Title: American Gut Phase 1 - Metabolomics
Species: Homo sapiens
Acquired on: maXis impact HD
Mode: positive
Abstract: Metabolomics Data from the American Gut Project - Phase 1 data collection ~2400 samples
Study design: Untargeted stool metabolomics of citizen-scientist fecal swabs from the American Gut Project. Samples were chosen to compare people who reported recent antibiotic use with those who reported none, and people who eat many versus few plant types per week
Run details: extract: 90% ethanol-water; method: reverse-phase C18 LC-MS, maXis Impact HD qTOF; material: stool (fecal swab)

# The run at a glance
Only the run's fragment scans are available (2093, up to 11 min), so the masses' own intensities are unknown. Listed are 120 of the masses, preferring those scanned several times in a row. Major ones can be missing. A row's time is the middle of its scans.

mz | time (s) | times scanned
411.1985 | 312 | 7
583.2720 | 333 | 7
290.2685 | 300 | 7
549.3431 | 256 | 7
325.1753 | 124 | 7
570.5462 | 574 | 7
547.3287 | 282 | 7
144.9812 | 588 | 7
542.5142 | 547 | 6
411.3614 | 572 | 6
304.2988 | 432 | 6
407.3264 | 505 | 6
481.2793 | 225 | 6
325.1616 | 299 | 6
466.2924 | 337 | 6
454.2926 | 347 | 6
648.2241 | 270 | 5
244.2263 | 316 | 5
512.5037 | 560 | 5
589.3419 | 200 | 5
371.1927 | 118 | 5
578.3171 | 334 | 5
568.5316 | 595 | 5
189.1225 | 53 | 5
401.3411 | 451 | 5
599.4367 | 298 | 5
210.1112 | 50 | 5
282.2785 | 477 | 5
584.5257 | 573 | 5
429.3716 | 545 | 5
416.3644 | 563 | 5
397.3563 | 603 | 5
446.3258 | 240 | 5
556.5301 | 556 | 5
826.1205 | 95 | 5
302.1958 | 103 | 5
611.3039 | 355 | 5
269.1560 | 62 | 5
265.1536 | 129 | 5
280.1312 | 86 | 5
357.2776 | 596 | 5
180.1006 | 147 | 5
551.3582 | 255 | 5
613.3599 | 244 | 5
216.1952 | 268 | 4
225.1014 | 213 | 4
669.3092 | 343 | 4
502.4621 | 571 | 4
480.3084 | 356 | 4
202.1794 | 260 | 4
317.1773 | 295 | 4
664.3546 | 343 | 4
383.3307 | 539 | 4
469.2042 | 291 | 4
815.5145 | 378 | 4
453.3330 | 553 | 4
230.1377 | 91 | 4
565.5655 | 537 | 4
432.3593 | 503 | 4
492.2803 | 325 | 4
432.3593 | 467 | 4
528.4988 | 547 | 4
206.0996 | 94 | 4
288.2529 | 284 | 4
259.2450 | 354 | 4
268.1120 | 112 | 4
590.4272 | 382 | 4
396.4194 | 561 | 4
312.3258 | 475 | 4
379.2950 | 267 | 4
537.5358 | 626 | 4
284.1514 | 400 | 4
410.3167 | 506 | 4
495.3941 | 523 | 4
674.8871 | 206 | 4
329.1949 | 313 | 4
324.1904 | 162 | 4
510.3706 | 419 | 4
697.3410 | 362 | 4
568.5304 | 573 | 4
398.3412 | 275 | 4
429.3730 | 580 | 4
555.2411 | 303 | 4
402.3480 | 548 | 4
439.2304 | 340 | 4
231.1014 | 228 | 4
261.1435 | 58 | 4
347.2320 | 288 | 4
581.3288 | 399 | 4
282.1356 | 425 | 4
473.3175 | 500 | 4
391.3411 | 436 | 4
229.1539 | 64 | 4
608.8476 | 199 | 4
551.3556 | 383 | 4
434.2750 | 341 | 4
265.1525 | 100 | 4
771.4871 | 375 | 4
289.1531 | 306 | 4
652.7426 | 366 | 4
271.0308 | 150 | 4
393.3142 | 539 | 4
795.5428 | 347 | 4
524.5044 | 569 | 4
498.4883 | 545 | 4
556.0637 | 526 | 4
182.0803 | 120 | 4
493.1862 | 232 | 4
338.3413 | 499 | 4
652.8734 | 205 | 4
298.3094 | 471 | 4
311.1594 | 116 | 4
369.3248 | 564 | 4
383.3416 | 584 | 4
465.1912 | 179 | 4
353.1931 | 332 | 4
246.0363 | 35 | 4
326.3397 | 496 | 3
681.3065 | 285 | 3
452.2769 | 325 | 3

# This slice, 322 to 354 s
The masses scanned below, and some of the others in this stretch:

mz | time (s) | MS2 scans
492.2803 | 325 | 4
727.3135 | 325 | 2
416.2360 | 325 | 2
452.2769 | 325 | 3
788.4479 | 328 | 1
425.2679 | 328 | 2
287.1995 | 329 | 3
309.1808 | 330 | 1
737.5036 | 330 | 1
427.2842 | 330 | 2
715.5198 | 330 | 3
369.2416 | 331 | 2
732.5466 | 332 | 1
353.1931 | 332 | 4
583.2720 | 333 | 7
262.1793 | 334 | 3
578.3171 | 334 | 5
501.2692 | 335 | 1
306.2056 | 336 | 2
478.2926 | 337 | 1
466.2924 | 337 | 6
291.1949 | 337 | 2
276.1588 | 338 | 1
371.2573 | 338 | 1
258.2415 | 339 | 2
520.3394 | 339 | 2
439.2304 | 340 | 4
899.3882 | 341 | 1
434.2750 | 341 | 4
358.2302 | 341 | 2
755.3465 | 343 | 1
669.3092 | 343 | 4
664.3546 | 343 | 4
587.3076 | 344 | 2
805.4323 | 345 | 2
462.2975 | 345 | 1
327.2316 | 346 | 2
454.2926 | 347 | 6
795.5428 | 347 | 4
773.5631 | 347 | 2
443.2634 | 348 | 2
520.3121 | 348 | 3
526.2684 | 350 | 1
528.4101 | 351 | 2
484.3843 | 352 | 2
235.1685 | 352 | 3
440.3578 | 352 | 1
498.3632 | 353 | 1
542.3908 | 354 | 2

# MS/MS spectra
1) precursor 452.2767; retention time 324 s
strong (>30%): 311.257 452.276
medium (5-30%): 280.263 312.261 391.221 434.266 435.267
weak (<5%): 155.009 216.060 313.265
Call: Lipid: LPE 16:1 (C21H42NO7P, [M+H]+).
Annotated peaks: 280.263 C18H34NO+; 311.257 C19H35O3+; 391.221 C19H36O6P+ (loss of C2H7NO); 434.266 C21H41NO6P+ (loss of H2O); 452.276 precursor

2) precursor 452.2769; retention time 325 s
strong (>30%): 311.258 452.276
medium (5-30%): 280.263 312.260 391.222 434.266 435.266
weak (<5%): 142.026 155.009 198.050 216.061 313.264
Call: Level 3: LPE 16:1 | C21H42NO7P | [M+H]+.
Annotated peaks: 280.263 C18H34NO+; 311.258 C19H35O3+; 391.222 C19H36O6P+ (loss of C2H7NO); 434.266 C21H41NO6P+ (loss of H2O); 452.276 precursor

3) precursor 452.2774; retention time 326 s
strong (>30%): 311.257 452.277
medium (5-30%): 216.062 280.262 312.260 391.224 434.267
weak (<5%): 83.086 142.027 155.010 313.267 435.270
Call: Fragments are those of a lysophosphatidylethanolamine. Mass fits LPE 16:1, C21H42NO7P, as [M+H]+.
Annotated peaks: 155.010 C3H8O5P+; 216.062 C5H15NO6P+; 280.262 C18H34NO+; 311.257 C19H35O3+; 391.224 C19H36O6P+ (loss of C2H7NO); 434.267 C21H41NO6P+ (loss of H2O); 452.277 precursor

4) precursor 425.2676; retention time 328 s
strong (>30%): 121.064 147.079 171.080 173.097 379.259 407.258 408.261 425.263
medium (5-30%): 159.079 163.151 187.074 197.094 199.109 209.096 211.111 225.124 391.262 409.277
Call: Tentative composition C27H37O4+. Confidence 0.82.
Annotated peaks: 121.064 C8H9O+; 147.079 C10H11O+; 159.079 C11H11O+; 171.080 C12H11O+; 173.097 C12H13O+; 187.074 C12H11O2+; 197.094 C14H13O+; 209.096 C15H13O+; 211.111 C15H15O+; 379.259 C26H35O2+ (loss of CH2O2); 407.258 C27H35O3+ (loss of H2O); 425.263 precursor

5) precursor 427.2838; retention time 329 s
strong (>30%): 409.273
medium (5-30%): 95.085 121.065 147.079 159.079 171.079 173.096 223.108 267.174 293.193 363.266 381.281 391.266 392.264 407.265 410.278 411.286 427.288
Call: The ion is C27H39O4+. Confidence 1.00. Class: Steroids and steroid derivatives.
Annotated peaks: 95.085 C7H11+; 121.065 C8H9O+; 147.079 C10H11O+; 159.079 C11H11O+; 171.079 C12H11O+; 173.096 C12H13O+; 267.174 C19H23O+; 363.266 C26H35O+ (loss of CH2O2 + H2O); 409.273 C27H37O3+ (loss of H2O)

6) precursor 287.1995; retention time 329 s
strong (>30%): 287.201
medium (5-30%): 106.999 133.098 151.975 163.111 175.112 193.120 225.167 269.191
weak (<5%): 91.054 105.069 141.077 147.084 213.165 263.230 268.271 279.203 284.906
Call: Tentative composition C19H27O2+.

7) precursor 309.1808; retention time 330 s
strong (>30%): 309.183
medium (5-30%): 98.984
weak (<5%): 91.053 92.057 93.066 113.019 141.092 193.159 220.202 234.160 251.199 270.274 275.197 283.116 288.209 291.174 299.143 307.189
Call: Tentative composition C19H26NaO2+. Another ion of the same compound would help confirm this.

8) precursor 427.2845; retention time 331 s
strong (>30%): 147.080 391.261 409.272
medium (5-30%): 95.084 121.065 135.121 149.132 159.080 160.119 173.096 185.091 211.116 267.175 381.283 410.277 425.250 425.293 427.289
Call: The ion is C27H39O4+. Confidence 0.92.
Annotated peaks: 95.084 C7H11+; 121.065 C8H9O+; 147.080 C10H11O+; 149.132 C11H17+; 159.080 C11H11O+; 173.096 C12H13O+; 267.175 C19H23O+; 391.261 C27H35O2+ (loss of 2 H2O); 409.272 C27H37O3+ (loss of H2O)

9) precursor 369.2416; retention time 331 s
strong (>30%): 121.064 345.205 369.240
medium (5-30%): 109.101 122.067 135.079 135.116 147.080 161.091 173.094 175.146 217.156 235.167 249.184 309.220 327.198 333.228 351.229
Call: The ion is C24H33O3+. Confidence 0.97.
Annotated peaks: 109.101 C8H13+; 121.064 C8H9O+; 135.079 C9H11O+; 135.116 C10H15+; 147.080 C10H11O+; 173.094 C12H13O+; 175.146 C13H19+; 217.156 C15H21O+; 235.167 C15H23O2+; 249.184 C16H25O2+; 309.220 C22H29O+ (loss of C2H4O2); 351.229 C24H31O2+ (loss of H2O); 369.240 precursor

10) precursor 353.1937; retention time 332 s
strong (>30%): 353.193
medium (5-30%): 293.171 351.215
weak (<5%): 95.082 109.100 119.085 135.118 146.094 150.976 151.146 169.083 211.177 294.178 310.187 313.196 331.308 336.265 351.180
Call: Likely formula C17H30O6 ([M+Na]+, ion C17H30NaO6+). Confidence 0.93.
Annotated peaks: 109.100 C8H13+; 119.085 C9H11+; 169.083 C7H14NaO3+; 293.171 C15H26NaO4+ (loss of C2H4O2); 353.193 precursor
Candidates for C17H30O6 [M+Na]+, with the chance of each: (3,7-diacetyloxy-2,8-dimethylnonan-5-yl) acetate, CC(=O)OC(CC(OC(C)=O)C(C)C)CC(OC(C)=O)C(C)C 0.11; 2,2-bis(acetyloxymethyl)nonyl acetate, CCCCCCCC(COC(C)=O)(COC(C)=O)COC(C)=O 0.11; not listed 0.78

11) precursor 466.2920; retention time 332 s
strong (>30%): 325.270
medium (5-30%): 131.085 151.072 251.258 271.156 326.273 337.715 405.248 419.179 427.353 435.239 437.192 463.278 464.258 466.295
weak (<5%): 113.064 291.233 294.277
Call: lysophosphatidylethanolamine; LPE 17:1; C22H44NO7P; [M+H]+.
Annotated peaks: 131.085 C10H11+; 291.233 C19H31O2+; 294.277 C19H36NO+; 325.270 C20H37O3+; 466.295 precursor

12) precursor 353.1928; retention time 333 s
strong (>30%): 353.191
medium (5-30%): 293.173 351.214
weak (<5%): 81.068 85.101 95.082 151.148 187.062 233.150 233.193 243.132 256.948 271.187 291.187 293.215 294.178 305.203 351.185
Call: Likely formula C17H30O6 ([M+Na]+, ion C17H30NaO6+). Confidence 0.95.
Annotated peaks: 85.101 C6H13+; 151.148 C11H19+; 233.150 C13H22NaO2+; 353.191 precursor
Candidates for C17H30O6 [M+Na]+, with the chance of each: (3,7-diacetyloxy-2,8-dimethylnonan-5-yl) acetate, CC(=O)OC(CC(OC(C)=O)C(C)C)CC(OC(C)=O)C(C)C 0.11; 2,2-bis(acetyloxymethyl)nonyl acetate, CCCCCCCC(COC(C)=O)(COC(C)=O)COC(C)=O 0.11; not listed 0.78

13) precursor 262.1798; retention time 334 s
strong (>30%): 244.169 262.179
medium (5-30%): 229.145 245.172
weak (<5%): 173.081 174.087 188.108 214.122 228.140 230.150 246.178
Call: Likely formula C16H23NO2 ([M+H]+, ion C16H24NO2+). Confidence 0.95.
Annotated peaks: 214.122 C14H16NO+; 244.169 C16H22NO+ (loss of H2O); 262.179 precursor

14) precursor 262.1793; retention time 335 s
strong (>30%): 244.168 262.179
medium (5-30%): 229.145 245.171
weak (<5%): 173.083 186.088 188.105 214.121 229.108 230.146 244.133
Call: Likely formula C16H23NO2 ([M+H]+, ion C16H24NO2+). Confidence 0.94.
Annotated peaks: 188.105 C12H14NO+ (loss of C4H10O); 214.121 C14H16NO+; 244.168 C16H22NO+ (loss of H2O); 262.179 precursor

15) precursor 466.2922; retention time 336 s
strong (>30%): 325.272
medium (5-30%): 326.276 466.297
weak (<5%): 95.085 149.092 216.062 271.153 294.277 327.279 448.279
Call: lysophosphatidylethanolamine; LPE 17:1; C22H44NO7P; [M+H]+.
Annotated peaks: 325.272 C20H37O3+

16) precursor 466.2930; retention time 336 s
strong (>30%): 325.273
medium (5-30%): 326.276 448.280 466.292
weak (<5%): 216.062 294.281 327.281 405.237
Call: Fragments are those of a lysophosphatidylethanolamine. Mass fits LPE 17:1, C22H44NO7P, as [M+H]+. The chain is known only by its carbons and double bonds.
Annotated peaks: 325.273 C20H37O3+; 448.280 C22H43NO6P+ (loss of H2O); 466.292 precursor

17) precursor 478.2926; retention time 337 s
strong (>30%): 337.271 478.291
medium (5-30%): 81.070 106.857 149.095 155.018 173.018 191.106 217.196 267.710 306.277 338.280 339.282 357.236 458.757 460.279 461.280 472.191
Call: LPE 18:2, C23H44NO7P, [M+H]+; lysophosphatidylethanolamine by its class-specific fragments. Double-bond position and branching are not determined.
Annotated peaks: 81.070 C6H9+; 149.095 C10H13O+; 191.106 C12H15O2+; 306.277 C20H36NO+; 337.271 C21H37O3+; 338.280 C17H41NO3P+; 357.236 C16H38O6P+; 460.279 C23H43NO6P+ (loss of H2O); 478.291 precursor

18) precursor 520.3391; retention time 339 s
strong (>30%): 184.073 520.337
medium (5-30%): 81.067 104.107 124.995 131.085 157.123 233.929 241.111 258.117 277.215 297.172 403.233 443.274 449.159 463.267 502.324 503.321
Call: LPC 18:2, C26H50NO7P, [M+H]+; lysophosphatidylcholine by its class-specific fragments.
Annotated peaks: 104.107 C5H14NO+; 131.085 C10H11+; 157.123 C9H17O2+; 277.215 C18H29O2+; 502.324 C26H49NO6P+ (loss of H2O); 520.337 precursor

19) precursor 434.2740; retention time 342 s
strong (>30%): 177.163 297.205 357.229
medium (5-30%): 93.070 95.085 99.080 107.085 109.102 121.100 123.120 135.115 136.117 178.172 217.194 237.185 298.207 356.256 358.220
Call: Likely formula C21H36O8 ([M+NH4]+, ion C21H40NO8+). Confidence 0.95. Class: Carboxylic acids and derivatives.
Annotated peaks: 93.070 C7H9+; 95.085 C7H11+; 99.080 C6H11O+; 107.085 C8H11+; 121.100 C9H13+; 135.115 C10H15+; 177.163 C13H21+; 217.194 C16H25+; 237.185 C15H25O2+; 297.205 C17H29O4+; 358.220 C18H32NO6+ (loss of C3H8O2)
Candidates for C21H36O8 [M+NH4]+, with the chance of each: [7-acetyloxy-4,4-bis(3-acetyloxypropyl)heptyl] acetate, CC(=O)OCCCC(CCCOC(C)=O)(CCCOC(C)=O)CCCOC(C)=O 0.07; [(2S,3S,4R)-2,3,4-triacetyloxytridecyl] acetate, CCCCCCCCCC(OC(C)=O)C(OC(C)=O)C(COC(C)=O)OC(C)=O 0.05; not listed 0.88

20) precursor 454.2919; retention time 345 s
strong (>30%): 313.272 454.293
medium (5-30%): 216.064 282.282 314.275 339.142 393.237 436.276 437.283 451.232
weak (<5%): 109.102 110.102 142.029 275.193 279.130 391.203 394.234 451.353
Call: Lipid: LPE 16:0 (C21H44NO7P, [M+H]+).
Annotated peaks: 313.272 C19H37O3+; 393.237 C19H38O6P+ (loss of C2H7NO); 394.234 C18H37NO6P+ (loss of C3H8O); 454.293 precursor

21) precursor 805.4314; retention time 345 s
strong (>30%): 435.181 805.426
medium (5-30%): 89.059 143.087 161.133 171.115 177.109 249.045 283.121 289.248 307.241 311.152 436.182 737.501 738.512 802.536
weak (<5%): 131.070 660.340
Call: Fragments with one fitting formula: 161.133 C12H17+, 89.059 C4H9O2+. No formula scored well. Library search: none.

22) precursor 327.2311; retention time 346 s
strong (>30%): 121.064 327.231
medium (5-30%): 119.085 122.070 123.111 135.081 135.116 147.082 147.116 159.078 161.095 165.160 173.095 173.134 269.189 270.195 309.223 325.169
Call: Likely formula C22H30O2 ([M+H]+, ion C22H31O2+). Confidence 0.77. Class: Steroids and steroid derivatives.
Annotated peaks: 119.085 C9H11+; 121.064 C8H9O+; 135.081 C9H11O+; 135.116 C10H15+; 147.116 C11H15+; 161.095 C11H13O+; 173.095 C12H13O+; 269.189 C19H25O+ (loss of C3H6O); 327.231 precursor
Candidates for C22H30O2 [M+H]+, with the chance of each: CC(C=O)C1CCC2C3CCC4=CC(=O)C=CC4(C)C3CCC12C 0.26; C=CCOC1CCC2C3CCc4cc(OC)ccc4C3CCC12C 0.03; not listed 0.71

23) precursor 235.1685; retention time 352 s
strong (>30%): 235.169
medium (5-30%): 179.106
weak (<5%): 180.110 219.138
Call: Best structure, with high confidence: 3,5-Ditert-butyl-4-hydroxybenzaldehyde, CC(C)(C)c1cc(C=O)cc(C(C)(C)C)c1O (C15H22O2, [M+H]+). Confidence 0.91.
Annotated peaks: 179.106 C11H15O2+ (*c1cc(C=O)cc(C(C)(C)C)c1O); 219.138 C14H19O2+ (loss of CH4); 235.169 precursor
Candidates for C15H22O2 [M+H]+, with the chance of each: 3,5-Ditert-butyl-4-hydroxybenzaldehyde, CC(C)(C)c1cc(C=O)cc(C(C)(C)C)c1O 0.91; 3,5-Di-tert-butylsalicylaldehyde, CC(C)(C)c1cc(C=O)c(O)c(C(C)(C)C)c1 0.05; not listed 0.04

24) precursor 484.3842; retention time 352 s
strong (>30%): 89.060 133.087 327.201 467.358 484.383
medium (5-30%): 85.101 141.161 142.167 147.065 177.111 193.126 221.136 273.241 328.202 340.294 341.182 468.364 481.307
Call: The ion is C24H54NO8+. Confidence 0.99. Class: Organooxygen compounds.
Annotated peaks: 85.101 C6H13+; 89.060 C4H9O2+; 147.065 C6H11O4+; 177.111 C8H17O4+; 221.136 C10H21O5+; 327.201 C14H31O8+; 467.358 C24H51O8+ (loss of NH3); 484.383 precursor

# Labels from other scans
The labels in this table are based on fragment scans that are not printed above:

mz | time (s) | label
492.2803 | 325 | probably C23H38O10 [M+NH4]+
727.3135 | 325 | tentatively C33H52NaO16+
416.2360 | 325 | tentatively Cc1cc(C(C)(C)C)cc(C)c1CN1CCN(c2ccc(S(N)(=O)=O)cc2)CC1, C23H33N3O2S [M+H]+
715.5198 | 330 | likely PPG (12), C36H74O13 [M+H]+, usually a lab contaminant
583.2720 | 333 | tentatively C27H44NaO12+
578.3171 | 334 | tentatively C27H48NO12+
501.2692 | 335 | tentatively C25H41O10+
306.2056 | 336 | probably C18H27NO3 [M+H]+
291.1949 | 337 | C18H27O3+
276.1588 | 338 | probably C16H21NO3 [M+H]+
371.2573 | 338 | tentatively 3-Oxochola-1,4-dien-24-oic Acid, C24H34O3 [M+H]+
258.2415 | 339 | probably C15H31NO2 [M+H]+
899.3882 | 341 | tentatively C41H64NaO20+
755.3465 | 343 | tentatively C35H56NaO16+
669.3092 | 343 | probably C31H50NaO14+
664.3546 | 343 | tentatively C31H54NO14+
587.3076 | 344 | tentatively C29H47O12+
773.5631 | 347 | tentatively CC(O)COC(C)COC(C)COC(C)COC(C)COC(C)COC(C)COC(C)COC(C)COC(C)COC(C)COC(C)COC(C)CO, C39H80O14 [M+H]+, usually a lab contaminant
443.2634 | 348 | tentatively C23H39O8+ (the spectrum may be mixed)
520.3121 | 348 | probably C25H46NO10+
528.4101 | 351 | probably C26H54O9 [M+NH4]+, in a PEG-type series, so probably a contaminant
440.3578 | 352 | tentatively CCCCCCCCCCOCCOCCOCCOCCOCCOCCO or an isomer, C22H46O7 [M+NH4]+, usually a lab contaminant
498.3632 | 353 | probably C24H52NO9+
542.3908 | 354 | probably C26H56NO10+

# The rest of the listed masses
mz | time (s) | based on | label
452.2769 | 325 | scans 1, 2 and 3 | LPE 16:1, C21H42NO7P [M+H]+
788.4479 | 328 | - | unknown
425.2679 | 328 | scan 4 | tentatively C27H37O4+
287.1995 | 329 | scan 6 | tentatively C19H27O2+
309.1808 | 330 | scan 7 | tentatively C19H26NaO2+
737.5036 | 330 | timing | probably [M+Na]+ of the molecule that gives 715.5198 (likely PPG (12)), usually a lab contaminant
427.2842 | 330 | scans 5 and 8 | C27H39O4+
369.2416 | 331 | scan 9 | C24H33O3+
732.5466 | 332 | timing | probably [M+NH4]+ of the molecule that gives 715.5198 (likely PPG (12)), usually a lab contaminant
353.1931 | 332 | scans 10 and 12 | probably C17H30O6 [M+Na]+
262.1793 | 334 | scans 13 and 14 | probably C16H23NO2 [M+H]+
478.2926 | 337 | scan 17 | LPE 18:2, C23H44NO7P [M+H]+
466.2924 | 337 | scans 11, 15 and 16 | LPE 17:1, C22H44NO7P [M+H]+
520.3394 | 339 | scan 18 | LPC 18:2, C26H50NO7P [M+H]+
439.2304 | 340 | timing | probably [M+Na]+ of the molecule that gives 434.2750 (C21H36O8)
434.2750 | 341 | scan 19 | probably C21H36O8 [M+NH4]+
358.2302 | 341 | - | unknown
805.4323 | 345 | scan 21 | unknown
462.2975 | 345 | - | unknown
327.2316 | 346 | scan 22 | probably C22H30O2 [M+H]+
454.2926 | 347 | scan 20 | LPE 16:0, C21H44NO7P [M+H]+
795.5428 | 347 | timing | probably [M+Na]+ of the molecule that gives 773.5631 (C39H80O14), usually a lab contaminant
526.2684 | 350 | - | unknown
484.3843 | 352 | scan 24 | C24H54NO8+, in a PEG-type series, so probably a contaminant
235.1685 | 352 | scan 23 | 3,5-Ditert-butyl-4-hydroxybenzaldehyde, C15H22O2 [M+H]+, usually a lab contaminant

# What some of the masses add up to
- At 330 s, 3 masses probably come from one molecule, likely PPG (12) (C36H74O13), usually a lab contaminant: 715.5198 [M+H]+, 737.5036 [M+Na]+ and 732.5466 [M+NH4]+.
- At 341 s, 2 masses probably come from one molecule, C21H36O8: 434.2750 [M+NH4]+ and 439.2304 [M+Na]+.
- At 347 s, 2 masses probably come from one molecule, tentatively CC(O)COC(C)COC(C)COC(C)COC(C)COC(C)COC(C)COC(C)COC(C)COC(C)COC(C)COC(C)COC(C)CO (C39H80O14), usually a lab contaminant: 773.5631 [M+H]+ and 795.5428 [M+Na]+.